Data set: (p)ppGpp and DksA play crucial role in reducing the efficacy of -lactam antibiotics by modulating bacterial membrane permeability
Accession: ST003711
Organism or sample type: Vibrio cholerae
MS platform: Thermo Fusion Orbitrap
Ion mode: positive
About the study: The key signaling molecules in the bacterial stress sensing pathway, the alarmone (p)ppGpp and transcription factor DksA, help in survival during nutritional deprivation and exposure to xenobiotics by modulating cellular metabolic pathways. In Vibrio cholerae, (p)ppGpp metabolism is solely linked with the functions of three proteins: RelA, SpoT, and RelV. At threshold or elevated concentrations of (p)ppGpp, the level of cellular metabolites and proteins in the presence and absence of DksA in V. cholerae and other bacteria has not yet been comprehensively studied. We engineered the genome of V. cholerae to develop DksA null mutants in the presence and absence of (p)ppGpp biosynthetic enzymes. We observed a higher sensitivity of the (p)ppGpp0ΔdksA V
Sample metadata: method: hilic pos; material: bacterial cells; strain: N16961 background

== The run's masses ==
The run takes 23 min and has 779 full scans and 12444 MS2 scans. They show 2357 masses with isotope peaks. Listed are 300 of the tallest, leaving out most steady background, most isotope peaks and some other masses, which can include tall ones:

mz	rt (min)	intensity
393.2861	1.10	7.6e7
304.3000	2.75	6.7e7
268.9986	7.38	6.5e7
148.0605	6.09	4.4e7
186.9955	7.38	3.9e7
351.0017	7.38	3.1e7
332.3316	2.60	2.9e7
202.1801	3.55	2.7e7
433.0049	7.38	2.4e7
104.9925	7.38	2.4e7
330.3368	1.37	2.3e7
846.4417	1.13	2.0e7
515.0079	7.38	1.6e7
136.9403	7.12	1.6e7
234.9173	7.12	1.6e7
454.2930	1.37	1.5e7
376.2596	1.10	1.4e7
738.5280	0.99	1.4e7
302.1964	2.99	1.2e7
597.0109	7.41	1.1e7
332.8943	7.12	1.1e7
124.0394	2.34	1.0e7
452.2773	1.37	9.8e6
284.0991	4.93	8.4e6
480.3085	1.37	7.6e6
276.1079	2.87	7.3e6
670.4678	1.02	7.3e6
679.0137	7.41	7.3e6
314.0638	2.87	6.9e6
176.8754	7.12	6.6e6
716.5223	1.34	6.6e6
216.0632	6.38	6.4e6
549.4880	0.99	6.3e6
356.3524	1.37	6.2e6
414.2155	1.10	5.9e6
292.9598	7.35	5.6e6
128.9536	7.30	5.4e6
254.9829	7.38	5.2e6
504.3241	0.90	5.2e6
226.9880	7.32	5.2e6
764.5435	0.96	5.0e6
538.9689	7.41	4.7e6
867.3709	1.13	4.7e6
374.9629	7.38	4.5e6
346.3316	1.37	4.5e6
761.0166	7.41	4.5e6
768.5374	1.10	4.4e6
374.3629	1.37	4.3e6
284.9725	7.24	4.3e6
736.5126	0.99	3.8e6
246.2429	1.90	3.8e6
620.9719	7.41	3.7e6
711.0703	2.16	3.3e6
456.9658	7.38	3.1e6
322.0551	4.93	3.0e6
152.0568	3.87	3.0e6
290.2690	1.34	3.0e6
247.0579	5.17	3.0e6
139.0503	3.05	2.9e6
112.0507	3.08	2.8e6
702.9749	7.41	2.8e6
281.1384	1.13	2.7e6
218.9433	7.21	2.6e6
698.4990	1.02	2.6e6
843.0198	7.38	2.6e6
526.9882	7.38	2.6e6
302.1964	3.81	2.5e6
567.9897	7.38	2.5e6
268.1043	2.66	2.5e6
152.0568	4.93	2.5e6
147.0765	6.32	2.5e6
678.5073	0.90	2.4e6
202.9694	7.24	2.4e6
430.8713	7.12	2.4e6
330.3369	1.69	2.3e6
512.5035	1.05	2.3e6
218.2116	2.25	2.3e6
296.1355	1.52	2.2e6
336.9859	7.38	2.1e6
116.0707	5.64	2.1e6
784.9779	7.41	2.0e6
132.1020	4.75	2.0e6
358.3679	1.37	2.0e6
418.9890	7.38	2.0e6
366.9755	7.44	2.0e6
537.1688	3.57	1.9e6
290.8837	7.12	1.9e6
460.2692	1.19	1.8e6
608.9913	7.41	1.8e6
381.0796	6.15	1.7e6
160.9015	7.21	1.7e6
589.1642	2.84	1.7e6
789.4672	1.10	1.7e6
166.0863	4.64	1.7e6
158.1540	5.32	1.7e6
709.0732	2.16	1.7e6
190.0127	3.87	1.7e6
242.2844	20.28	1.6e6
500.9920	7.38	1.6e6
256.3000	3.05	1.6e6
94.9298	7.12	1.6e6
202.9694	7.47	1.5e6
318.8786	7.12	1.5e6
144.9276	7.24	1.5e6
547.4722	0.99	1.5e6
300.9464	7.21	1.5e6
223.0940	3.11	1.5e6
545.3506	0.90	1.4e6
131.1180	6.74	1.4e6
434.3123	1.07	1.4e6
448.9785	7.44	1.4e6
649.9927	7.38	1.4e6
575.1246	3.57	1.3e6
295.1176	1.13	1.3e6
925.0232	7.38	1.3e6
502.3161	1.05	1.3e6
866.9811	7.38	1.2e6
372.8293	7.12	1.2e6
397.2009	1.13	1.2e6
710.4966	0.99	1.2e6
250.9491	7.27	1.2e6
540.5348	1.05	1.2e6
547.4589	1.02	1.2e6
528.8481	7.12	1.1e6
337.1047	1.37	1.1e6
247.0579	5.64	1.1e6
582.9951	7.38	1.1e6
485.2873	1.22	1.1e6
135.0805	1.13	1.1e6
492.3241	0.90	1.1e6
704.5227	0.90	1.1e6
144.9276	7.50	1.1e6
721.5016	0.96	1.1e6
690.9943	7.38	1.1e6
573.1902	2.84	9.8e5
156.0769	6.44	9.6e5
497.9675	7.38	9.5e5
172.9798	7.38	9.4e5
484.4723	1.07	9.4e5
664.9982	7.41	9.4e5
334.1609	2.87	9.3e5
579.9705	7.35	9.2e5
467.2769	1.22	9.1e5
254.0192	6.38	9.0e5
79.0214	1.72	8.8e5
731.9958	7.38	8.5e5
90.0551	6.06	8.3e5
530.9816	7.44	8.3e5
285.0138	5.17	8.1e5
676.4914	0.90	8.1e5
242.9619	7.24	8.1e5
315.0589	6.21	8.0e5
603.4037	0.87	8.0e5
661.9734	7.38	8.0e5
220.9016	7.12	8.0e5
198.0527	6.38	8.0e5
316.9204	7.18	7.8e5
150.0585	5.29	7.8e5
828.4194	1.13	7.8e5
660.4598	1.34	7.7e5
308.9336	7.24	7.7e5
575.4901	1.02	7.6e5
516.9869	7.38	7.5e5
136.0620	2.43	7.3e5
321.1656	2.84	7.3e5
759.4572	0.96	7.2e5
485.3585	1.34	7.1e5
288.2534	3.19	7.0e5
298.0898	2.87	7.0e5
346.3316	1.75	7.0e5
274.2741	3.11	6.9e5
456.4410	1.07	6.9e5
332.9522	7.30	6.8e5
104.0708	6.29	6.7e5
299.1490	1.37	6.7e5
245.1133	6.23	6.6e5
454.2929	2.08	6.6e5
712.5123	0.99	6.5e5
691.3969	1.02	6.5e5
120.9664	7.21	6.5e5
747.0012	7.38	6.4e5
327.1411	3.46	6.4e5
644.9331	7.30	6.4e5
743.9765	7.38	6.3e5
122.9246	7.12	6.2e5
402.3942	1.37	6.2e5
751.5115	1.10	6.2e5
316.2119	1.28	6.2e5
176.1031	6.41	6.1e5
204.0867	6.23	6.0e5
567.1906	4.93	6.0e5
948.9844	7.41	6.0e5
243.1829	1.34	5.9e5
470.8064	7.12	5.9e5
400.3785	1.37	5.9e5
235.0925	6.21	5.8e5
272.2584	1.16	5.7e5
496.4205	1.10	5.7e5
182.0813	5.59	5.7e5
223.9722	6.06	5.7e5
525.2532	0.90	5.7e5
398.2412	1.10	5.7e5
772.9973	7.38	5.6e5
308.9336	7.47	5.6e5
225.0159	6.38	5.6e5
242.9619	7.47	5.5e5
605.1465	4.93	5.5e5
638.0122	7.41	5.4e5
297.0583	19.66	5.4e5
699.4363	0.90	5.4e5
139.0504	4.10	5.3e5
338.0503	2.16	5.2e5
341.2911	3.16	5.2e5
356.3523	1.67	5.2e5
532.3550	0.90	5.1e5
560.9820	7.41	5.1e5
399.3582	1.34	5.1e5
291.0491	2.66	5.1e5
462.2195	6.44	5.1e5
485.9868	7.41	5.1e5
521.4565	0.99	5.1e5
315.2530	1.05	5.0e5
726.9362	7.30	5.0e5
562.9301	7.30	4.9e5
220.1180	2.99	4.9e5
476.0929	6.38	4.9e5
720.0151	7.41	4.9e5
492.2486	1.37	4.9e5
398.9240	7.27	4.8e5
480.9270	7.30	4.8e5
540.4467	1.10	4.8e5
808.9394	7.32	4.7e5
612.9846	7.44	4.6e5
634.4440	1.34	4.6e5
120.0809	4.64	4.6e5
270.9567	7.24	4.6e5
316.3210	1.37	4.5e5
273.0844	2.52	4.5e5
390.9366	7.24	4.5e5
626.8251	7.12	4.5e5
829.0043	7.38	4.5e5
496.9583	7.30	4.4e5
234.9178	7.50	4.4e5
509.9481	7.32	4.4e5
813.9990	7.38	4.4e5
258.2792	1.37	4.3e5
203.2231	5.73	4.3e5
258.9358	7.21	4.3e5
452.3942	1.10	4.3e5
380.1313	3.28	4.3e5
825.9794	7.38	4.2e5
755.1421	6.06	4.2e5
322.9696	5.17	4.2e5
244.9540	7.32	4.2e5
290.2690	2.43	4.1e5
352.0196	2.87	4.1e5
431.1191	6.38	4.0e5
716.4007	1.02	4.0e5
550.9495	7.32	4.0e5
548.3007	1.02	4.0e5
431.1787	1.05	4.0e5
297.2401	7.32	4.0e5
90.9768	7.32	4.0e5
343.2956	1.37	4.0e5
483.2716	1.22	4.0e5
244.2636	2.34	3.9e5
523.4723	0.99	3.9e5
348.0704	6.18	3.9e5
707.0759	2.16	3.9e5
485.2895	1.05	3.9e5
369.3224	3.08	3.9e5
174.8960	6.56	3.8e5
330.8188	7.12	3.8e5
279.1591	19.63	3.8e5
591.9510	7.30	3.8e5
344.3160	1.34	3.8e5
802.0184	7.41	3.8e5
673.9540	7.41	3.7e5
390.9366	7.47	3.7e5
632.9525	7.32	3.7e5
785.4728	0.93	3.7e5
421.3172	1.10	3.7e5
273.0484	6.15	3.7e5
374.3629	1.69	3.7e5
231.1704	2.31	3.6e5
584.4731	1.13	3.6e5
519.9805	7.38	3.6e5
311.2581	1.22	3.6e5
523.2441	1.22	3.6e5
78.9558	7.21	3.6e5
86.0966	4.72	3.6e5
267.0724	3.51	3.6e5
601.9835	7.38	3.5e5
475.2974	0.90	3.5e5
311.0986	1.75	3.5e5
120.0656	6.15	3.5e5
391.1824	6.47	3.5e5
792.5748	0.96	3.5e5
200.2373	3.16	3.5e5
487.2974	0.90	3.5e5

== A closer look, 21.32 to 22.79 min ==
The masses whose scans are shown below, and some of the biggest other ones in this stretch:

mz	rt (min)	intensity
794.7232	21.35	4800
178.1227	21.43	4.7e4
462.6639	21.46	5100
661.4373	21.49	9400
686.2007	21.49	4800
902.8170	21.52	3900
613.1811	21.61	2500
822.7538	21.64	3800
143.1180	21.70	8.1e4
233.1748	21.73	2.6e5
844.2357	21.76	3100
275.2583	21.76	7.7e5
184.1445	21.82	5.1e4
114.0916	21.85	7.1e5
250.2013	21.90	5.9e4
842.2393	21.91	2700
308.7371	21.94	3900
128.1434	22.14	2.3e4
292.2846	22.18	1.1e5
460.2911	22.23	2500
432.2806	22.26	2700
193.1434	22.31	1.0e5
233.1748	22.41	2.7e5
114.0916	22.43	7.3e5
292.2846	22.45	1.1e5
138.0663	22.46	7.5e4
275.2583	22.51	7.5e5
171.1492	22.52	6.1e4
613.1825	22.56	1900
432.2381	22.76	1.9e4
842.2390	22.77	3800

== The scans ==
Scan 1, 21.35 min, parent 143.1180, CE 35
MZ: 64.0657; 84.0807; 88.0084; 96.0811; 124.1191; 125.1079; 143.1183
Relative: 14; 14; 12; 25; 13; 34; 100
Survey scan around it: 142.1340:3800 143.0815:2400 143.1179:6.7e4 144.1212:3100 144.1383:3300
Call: Likely formula C7H14N2O ([M+H]+, ion C7H15N2O+). Estimated probability 0.86.
Fragment ions:
- 84.0807 C5H10N+ (C2H5NO lost)
- 96.0811 C6H10N+ (CH5NO lost)
- 125.1079 C7H13N2+ (H2O lost)
- 143.1183 C7H15N2O+ (precursor)

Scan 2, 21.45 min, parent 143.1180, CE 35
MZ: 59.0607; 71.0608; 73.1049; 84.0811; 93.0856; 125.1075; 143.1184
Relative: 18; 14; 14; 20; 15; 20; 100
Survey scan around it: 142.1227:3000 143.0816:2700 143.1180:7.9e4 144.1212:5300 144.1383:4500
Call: Ion formula C7H15N2O+; adduct and structure open. Estimated probability 1.00.
Fragment ions:
- 59.0607 C2H7N2+ (C5H8O lost)
- 71.0608 C3H7N2+ (C4H8O lost)
- 84.0811 C5H10N+ (C2H5NO lost)
- 125.1075 C7H13N2+ (H2O lost)
- 143.1184 C7H15N2O+ (precursor)

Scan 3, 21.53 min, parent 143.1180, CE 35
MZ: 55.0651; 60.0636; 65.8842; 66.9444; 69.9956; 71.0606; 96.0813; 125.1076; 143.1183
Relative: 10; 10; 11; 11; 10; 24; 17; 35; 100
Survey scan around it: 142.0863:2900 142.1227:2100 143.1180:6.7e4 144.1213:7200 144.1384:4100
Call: Ion formula C7H15N2O+; adduct and structure open. Estimated probability 0.99.
Fragment ions:
- 71.0606 C3H7N2+ (C4H8O lost)
- 96.0813 C6H10N+ (CH5NO lost)
- 125.1076 C7H13N2+ (H2O lost)
- 143.1183 C7H15N2O+ (precursor)

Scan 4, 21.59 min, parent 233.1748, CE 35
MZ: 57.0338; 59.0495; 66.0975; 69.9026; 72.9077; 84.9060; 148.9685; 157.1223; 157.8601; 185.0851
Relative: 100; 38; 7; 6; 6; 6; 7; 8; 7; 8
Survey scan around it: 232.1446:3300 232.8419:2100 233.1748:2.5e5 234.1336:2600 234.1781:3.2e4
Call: Ion formula C12H25O4+; adduct and structure open. Estimated probability 0.98.
Fragment ions:
- 57.0338 C3H5O+ (C9H20O3 lost)
- 59.0495 C3H7O+ (C9H18O3 lost)
- 157.1223 C9H17O2+ (C3H8O2 lost)
Ranked candidates:
- C=CCOCC(C)OCC(C)OCC(C)O as [M+H]+: 0.05
- Tetrapropylene glycol, CC(O)COC(C)COC(C)COC(C)CO as [M+H-H2O]+: 0.05
- none of these: 0.90

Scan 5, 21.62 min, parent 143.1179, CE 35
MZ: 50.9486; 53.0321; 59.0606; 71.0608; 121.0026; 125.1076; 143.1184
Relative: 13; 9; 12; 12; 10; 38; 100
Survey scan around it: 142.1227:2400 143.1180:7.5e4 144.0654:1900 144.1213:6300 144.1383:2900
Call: Ion formula C7H15N2O+; adduct and structure open. Estimated probability 0.95.
Fragment ions:
- 59.0606 C2H7N2+ (C5H8O lost)
- 71.0608 C3H7N2+ (C4H8O lost)
- 125.1076 C7H13N2+ (H2O lost)
- 143.1184 C7H15N2O+ (precursor)

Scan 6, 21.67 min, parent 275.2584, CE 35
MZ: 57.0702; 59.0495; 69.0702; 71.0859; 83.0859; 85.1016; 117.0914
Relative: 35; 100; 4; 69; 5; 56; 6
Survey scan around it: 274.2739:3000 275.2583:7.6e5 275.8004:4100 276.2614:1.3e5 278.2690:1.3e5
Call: Likely formula C16H34O3 ([M+H]+, ion C16H35O3+). Estimated probability 0.99.
Fragment ions:
- 57.0702 C4H9+
- 59.0495 C3H7O+
- 69.0702 C5H9+
- 71.0859 C5H11+
- 83.0859 C6H11+
- 85.1016 C6H13+ (C10H22O3 lost)
- 117.0914 C6H13O2+ (C10H22O lost)
Ranked candidates for C16H34O3 [M+H]+:
- 1-(1-decoxypropan-2-yloxy)propan-2-ol, CCCCCCCCCCOCC(C)OCC(C)O: 0.11
- CC(C)CCCC(C)CCOCC(C)OCC(C)O (in silico): 0.08
- none of these: 0.81

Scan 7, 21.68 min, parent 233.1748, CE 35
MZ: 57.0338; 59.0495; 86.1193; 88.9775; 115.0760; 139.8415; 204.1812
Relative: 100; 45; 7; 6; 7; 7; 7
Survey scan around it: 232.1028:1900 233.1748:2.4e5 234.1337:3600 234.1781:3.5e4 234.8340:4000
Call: Ion formula C12H25O4+; adduct and structure open. Estimated probability 0.98.
Fragment ions:
- 57.0338 C3H5O+ (C9H20O3 lost)
- 59.0495 C3H7O+ (C9H18O3 lost)
- 115.0760 C6H11O2+ (C6H14O2 lost)
Ranked candidates:
- C=CCOCC(C)OCC(C)OCC(C)O as [M+H]+: 0.05
- Tetrapropylene glycol, CC(O)COC(C)COC(C)COC(C)CO as [M+H-H2O]+: 0.05
- none of these: 0.90

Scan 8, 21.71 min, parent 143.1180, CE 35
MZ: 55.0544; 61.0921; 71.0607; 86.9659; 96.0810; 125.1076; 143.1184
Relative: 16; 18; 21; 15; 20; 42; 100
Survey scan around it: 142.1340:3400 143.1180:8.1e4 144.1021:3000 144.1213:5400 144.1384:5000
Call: Ion formula C7H15N2O+; adduct and structure open. Estimated probability 1.00.
Fragment ions:
- 55.0544 C4H7+ (C3H8N2O lost)
- 71.0607 C3H7N2+ (C4H8O lost)
- 96.0810 C6H10N+ (CH5NO lost)
- 125.1076 C7H13N2+ (H2O lost)
- 143.1184 C7H15N2O+ (precursor)

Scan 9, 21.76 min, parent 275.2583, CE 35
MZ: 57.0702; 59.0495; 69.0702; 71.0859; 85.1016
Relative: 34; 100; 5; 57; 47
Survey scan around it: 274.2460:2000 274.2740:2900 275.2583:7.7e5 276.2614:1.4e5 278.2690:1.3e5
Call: Likely formula C16H34O3 ([M+H]+, ion C16H35O3+). Estimated probability 0.99.
Fragment ions:
- 57.0702 C4H9+
- 59.0495 C3H7O+
- 69.0702 C5H9+
- 71.0859 C5H11+
- 85.1016 C6H13+ (C10H22O3 lost)
Ranked candidates for C16H34O3 [M+H]+:
- 1-(1-decoxypropan-2-yloxy)propan-2-ol, CCCCCCCCCCOCC(C)OCC(C)O: 0.11
- CC(C)CCCC(C)CCOCC(C)OCC(C)O (in silico): 0.08
- none of these: 0.81

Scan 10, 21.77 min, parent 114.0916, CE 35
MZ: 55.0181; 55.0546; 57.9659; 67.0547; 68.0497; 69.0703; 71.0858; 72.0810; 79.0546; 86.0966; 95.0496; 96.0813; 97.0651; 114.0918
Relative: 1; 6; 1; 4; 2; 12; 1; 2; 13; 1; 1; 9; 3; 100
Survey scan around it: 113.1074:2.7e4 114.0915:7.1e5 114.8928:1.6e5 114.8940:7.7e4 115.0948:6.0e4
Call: Ion formula C6H12NO+; adduct and structure open. Estimated probability 1.00.
Fragment ions:
- 55.0181 C3H3O+ (C3H9N lost)
- 55.0546 C4H7+ (C2H5NO lost)
- 67.0547 C5H7+ (CH5NO lost)
- 68.0497 C4H6N+ (C2H6O lost)
- 69.0703 C5H9+ (CH3NO lost)
- 71.0858 C5H11+ (HNCO lost)
- 72.0810 C4H10N+ (C2H2O lost)
- 79.0546 C6H7+ (H2O + NH3 lost)
- 86.0966 C5H12N+ (CO lost)
- 96.0813 C6H10N+ (H2O lost)
- 97.0651 C6H9O+ (NH3 lost)
- 114.0918 C6H12NO+ (precursor)

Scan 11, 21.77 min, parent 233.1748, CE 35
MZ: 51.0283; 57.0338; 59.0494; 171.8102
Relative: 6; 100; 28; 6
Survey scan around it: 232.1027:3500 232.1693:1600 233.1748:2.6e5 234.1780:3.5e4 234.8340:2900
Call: Ion formula C12H25O4+; adduct and structure open. Estimated probability 0.97.
Fragment ions:
- 57.0338 C3H5O+ (C9H20O3 lost)
- 59.0494 C3H7O+ (C9H18O3 lost)
Ranked candidates:
- Tetrapropylene glycol, CC(O)COC(C)COC(C)COC(C)CO as [M+H-H2O]+: 0.06
- CC=COC(C)COCC(C)OCC(C)O as [M+H]+ (in silico): 0.04
- none of these: 0.90

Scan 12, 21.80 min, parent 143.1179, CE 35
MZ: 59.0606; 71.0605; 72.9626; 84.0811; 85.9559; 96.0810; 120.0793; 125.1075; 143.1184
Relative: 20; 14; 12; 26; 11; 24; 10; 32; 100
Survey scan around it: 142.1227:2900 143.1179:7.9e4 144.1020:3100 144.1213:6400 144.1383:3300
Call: Ion formula C7H15N2O+; adduct and structure open. Estimated probability 1.00.
Fragment ions:
- 59.0606 C2H7N2+ (C5H8O lost)
- 71.0605 C3H7N2+ (C4H8O lost)
- 84.0811 C5H10N+ (C2H5NO lost)
- 96.0810 C6H10N+ (CH5NO lost)
- 125.1075 C7H13N2+ (H2O lost)
- 143.1184 C7H15N2O+ (precursor)

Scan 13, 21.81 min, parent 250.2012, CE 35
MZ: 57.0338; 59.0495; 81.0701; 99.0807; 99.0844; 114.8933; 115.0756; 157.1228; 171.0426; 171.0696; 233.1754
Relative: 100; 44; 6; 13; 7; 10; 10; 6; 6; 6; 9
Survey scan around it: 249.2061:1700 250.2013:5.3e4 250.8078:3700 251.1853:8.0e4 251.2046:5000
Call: Best ion formula, uncertain: C12H28NO4+. Estimated probability 0.67.
Fragment ions:
- 57.0338 C3H5O+
- 59.0495 C3H7O+ (C9H21NO3 lost)
- 81.0701 C6H9+
- 99.0807 C6H11O+
- 115.0756 C6H11O2+
- 157.1228 C9H17O2+
- 233.1754 C12H25O4+ (NH3 lost)
Ranked candidates for C12H24O4 [M+NH4]+:
- C=CCOCC(C)OCC(C)OCC(C)O: 0.31
- 2-[2-(2-prop-2-enoxypropoxy)propoxy]propan-1-ol, C=CCOC(C)COC(C)COC(C)CO: 0.05
- none of these: 0.64

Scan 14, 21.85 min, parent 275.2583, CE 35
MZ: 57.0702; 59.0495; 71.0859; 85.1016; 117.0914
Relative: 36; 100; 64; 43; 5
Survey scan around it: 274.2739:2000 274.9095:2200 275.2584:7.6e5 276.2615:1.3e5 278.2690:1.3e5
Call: Likely formula C16H34O3 ([M+H]+, ion C16H35O3+). Estimated probability 0.99.
Fragment ions:
- 57.0702 C4H9+
- 59.0495 C3H7O+
- 71.0859 C5H11+
- 85.1016 C6H13+ (C10H22O3 lost)
- 117.0914 C6H13O2+ (C10H22O lost)
Ranked candidates for C16H34O3 [M+H]+:
- 1-(1-decoxypropan-2-yloxy)propan-2-ol, CCCCCCCCCCOCC(C)OCC(C)O: 0.11
- CC(C)CCCC(C)CCOCC(C)OCC(C)O (in silico): 0.08
- none of these: 0.81

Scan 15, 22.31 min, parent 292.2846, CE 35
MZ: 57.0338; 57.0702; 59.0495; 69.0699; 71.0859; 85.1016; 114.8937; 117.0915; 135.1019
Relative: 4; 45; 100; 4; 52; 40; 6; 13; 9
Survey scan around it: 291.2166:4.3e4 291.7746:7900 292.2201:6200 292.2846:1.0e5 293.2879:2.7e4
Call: Likely formula C16H34O3 ([M+NH4]+, ion C16H38NO3+). Estimated probability 0.95.
Fragment ions:
- 57.0338 C3H5O+
- 57.0702 C4H9+
- 59.0495 C3H7O+
- 69.0699 C5H9+
- 71.0859 C5H11+
- 85.1016 C6H13+
- 117.0915 C6H13O2+
- 135.1019 C6H15O3+ (C10H23N lost)

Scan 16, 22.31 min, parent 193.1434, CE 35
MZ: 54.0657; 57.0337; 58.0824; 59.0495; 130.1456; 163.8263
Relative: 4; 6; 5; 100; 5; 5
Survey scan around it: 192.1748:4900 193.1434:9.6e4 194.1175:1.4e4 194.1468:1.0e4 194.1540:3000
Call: Ion formula C9H21O4+; adduct and structure open. Estimated probability 0.95.
Fragment ions:
- 57.0337 C3H5O+
- 59.0495 C3H7O+ (C6H14O3 lost)
Ranked candidates for C9H20O4 [M+H]+:
- 2-[2-(2-hydroxypropoxy)propoxy]propan-1-ol, CC(O)COC(C)COC(C)CO: 0.26
- CC(CO)OCCCOCCCO (in silico): 0.04
- 2-[2-(1-hydroxypropan-2-yloxy)propoxy]propan-1-ol, CC(CO)OCC(C)OC(C)CO: 0.03
- none of these: 0.67

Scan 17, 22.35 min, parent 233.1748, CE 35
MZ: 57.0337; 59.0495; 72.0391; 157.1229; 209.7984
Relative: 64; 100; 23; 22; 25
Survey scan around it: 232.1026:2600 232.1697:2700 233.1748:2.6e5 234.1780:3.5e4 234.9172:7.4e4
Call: Ion formula C12H25O4+; adduct and structure open. Estimated probability 0.96.
Fragment ions:
- 57.0337 C3H5O+ (C9H20O3 lost)
- 59.0495 C3H7O+ (C9H18O3 lost)
- 157.1229 C9H17O2+ (C3H8O2 lost)
Ranked candidates:
- 2-(2-methoxyethoxy)ethyl heptanoate, CCCCCCC(=O)OCCOCCOC as [M+H]+: 0.28
- Tetrapropylene glycol, CC(O)COC(C)COC(C)COC(C)CO as [M+H-H2O]+: 0.12
- 3-[3-(3-prop-2-enoxypropoxy)propoxy]propan-1-ol, C=CCOCCCOCCCOCCCO as [M+H]+: 0.04
- CC(O)COCCCCCCCCC(=O)O as [M+H]+ (in silico): 0.03
- none of these: 0.53

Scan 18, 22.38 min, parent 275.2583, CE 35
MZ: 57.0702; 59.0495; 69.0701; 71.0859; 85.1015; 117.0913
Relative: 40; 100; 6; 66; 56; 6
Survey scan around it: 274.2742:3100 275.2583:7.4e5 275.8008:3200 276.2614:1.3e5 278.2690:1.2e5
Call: Likely formula C16H34O3 ([M+H]+, ion C16H35O3+). Estimated probability 0.99.
Fragment ions:
- 57.0702 C4H9+
- 59.0495 C3H7O+
- 69.0701 C5H9+
- 71.0859 C5H11+
- 85.1015 C6H13+ (C10H22O3 lost)
- 117.0913 C6H13O2+ (C10H22O lost)
Ranked candidates for C16H34O3 [M+H]+:
- 1-(1-decoxypropan-2-yloxy)propan-2-ol, CCCCCCCCCCOCC(C)OCC(C)O: 0.11
- CC(C)CCCC(C)CCOCC(C)OCC(C)O (in silico): 0.08
- none of these: 0.81

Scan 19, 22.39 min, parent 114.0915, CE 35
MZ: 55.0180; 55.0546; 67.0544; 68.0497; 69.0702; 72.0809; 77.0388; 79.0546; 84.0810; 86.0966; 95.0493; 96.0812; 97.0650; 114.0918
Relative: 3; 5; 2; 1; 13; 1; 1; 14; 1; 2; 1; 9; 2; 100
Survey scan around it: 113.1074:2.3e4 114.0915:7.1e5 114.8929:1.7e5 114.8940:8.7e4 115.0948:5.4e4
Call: Ion formula C6H12NO+; adduct and structure open. Estimated probability 1.00.
Fragment ions:
- 55.0180 C3H3O+ (C3H9N lost)
- 55.0546 C4H7+ (C2H5NO lost)
- 67.0544 C5H7+ (CH5NO lost)
- 68.0497 C4H6N+ (C2H6O lost)
- 69.0702 C5H9+ (CH3NO lost)
- 72.0809 C4H10N+ (C2H2O lost)
- 79.0546 C6H7+ (H2O + NH3 lost)
- 84.0810 C5H10N+ (CH2O lost)
- 86.0966 C5H12N+ (CO lost)
- 96.0812 C6H10N+ (H2O lost)
- 97.0650 C6H9O+ (NH3 lost)
- 114.0918 C6H12NO+ (precursor)

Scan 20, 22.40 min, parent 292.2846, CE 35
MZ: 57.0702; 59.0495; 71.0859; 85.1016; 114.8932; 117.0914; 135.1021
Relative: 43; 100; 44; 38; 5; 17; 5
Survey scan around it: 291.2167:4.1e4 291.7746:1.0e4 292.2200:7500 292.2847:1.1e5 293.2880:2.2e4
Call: Likely formula C16H34O3 ([M+NH4]+, ion C16H38NO3+). Estimated probability 0.95.
Fragment ions:
- 57.0702 C4H9+
- 59.0495 C3H7O+
- 71.0859 C5H11+
- 85.1016 C6H13+
- 117.0914 C6H13O2+
- 135.1021 C6H15O3+ (C10H23N lost)

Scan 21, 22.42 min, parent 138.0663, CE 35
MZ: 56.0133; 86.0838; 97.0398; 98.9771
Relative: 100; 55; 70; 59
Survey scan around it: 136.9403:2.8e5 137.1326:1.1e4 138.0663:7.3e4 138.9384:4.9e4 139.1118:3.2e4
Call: Ion formula C6H8N3O+; adduct and structure open. Estimated probability 0.97.
Fragment ions:
- 56.0133 C2H2NO+ (C4H6N2 lost)
- 97.0398 C4H5N2O+ (C2H3N lost)

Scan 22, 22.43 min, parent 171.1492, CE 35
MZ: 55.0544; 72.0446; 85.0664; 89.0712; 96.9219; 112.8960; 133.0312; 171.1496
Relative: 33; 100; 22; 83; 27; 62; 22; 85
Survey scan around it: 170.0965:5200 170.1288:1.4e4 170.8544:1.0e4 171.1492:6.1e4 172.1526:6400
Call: Likely formula C9H18N2O ([M+H]+, ion C9H19N2O+). Estimated probability 0.93.
Fragment ions:
- 55.0544 C4H7+ (C5H12N2O lost)
- 72.0446 C3H6NO+ (C6H13N lost)
- 89.0712 C3H9N2O+ (C6H10 lost)
- 171.1496 C9H19N2O+ (precursor)
Ranked candidates for C9H18N2O [M+H]+:
- 3-Cyclohexyl-1,1-dimethylurea, CN(C)C(=O)NC1CCCCC1: 0.25
- none of these: 0.75

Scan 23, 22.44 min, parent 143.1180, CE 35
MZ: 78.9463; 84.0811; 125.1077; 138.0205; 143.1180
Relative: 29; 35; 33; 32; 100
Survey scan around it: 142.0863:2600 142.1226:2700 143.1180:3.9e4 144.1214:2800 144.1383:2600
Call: Ion formula C7H15N2O+; adduct and structure open. Estimated probability 0.99.
Fragment ions:
- 84.0811 C5H10N+ (C2H5NO lost)
- 125.1077 C7H13N2+ (H2O lost)
- 143.1180 C7H15N2O+ (precursor)

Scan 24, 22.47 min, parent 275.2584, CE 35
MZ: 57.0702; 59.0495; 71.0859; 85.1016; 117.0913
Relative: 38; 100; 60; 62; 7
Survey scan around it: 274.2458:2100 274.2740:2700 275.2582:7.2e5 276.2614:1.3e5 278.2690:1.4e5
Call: Likely formula C16H34O3 ([M+H]+, ion C16H35O3+). Estimated probability 0.99.
Fragment ions:
- 57.0702 C4H9+
- 59.0495 C3H7O+
- 71.0859 C5H11+
- 85.1016 C6H13+ (C10H22O3 lost)
- 117.0913 C6H13O2+ (C10H22O lost)
Ranked candidates for C16H34O3 [M+H]+:
- 1-(1-decoxypropan-2-yloxy)propan-2-ol, CCCCCCCCCCOCC(C)OCC(C)O: 0.11
- CC(C)CCCC(C)CCOCC(C)OCC(C)O (in silico): 0.08
- none of these: 0.81

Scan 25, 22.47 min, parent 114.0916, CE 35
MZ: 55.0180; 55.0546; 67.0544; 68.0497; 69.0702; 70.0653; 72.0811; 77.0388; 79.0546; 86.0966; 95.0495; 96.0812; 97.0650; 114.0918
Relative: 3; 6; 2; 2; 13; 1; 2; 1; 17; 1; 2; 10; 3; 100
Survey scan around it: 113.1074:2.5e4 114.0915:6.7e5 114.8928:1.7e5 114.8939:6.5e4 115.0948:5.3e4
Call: Ion formula C6H12NO+; adduct and structure open. Estimated probability 1.00.
Fragment ions:
- 55.0180 C3H3O+ (C3H9N lost)
- 55.0546 C4H7+ (C2H5NO lost)
- 67.0544 C5H7+ (CH5NO lost)
- 68.0497 C4H6N+ (C2H6O lost)
- 69.0702 C5H9+ (CH3NO lost)
- 70.0653 C4H8N+ (C2H4O lost)
- 72.0811 C4H10N+ (C2H2O lost)
- 79.0546 C6H7+ (H2O + NH3 lost)
- 86.0966 C5H12N+ (CO lost)
- 96.0812 C6H10N+ (H2O lost)
- 97.0650 C6H9O+ (NH3 lost)
- 114.0918 C6H12NO+ (precursor)

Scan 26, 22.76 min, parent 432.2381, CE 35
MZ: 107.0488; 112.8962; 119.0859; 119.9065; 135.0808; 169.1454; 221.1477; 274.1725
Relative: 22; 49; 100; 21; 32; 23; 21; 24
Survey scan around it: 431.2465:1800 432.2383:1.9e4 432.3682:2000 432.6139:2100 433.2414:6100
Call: Best ion formula, uncertain: C24H34NO6+. Estimated probability 0.52.
Fragment ions:
- 107.0488 C7H7O+
- 119.0859 C9H11+
- 135.0808 C9H11O+
- 274.1725 C21H22+•

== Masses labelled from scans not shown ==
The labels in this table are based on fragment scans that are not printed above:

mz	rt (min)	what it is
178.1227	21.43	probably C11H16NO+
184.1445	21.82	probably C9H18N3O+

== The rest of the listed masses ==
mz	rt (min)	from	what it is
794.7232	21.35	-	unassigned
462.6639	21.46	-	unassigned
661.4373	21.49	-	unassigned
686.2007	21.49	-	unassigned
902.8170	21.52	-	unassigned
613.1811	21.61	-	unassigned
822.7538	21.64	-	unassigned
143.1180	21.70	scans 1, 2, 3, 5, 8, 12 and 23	probably C7H14N2O [M+H]+
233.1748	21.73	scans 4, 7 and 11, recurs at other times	C12H25O4+ (perhaps background, or a peak's tail)
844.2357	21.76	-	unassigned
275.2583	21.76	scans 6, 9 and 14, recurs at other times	probably C16H34O3 [M+H]+ (perhaps background, or a peak's tail)
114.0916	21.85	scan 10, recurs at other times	C6H12NO+ (perhaps background, or a peak's tail)
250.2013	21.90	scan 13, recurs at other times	tentatively C12H28NO4+ (perhaps background, or a peak's tail)
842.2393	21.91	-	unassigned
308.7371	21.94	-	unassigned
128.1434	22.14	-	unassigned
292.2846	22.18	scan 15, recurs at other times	probably C16H34O3 [M+NH4]+ (perhaps background, or a peak's tail)
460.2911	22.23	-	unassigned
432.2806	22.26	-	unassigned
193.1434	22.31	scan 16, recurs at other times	C9H21O4+ (perhaps background, or a peak's tail)
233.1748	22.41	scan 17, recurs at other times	C12H25O4+ (perhaps background, or a peak's tail)
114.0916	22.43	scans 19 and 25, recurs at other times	C6H12NO+ (perhaps background, or a peak's tail)
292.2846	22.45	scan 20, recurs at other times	probably C16H34O3 [M+NH4]+ (perhaps background, or a peak's tail)
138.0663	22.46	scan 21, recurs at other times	C6H8N3O+ (perhaps background, or a peak's tail)
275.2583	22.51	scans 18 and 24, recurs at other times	probably C16H34O3 [M+H]+ (perhaps background, or a peak's tail)
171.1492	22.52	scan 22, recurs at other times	probably C9H18N2O [M+H]+ (perhaps background, or a peak's tail)
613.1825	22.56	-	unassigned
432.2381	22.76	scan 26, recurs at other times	tentatively C24H34NO6+ (perhaps background, or a peak's tail)
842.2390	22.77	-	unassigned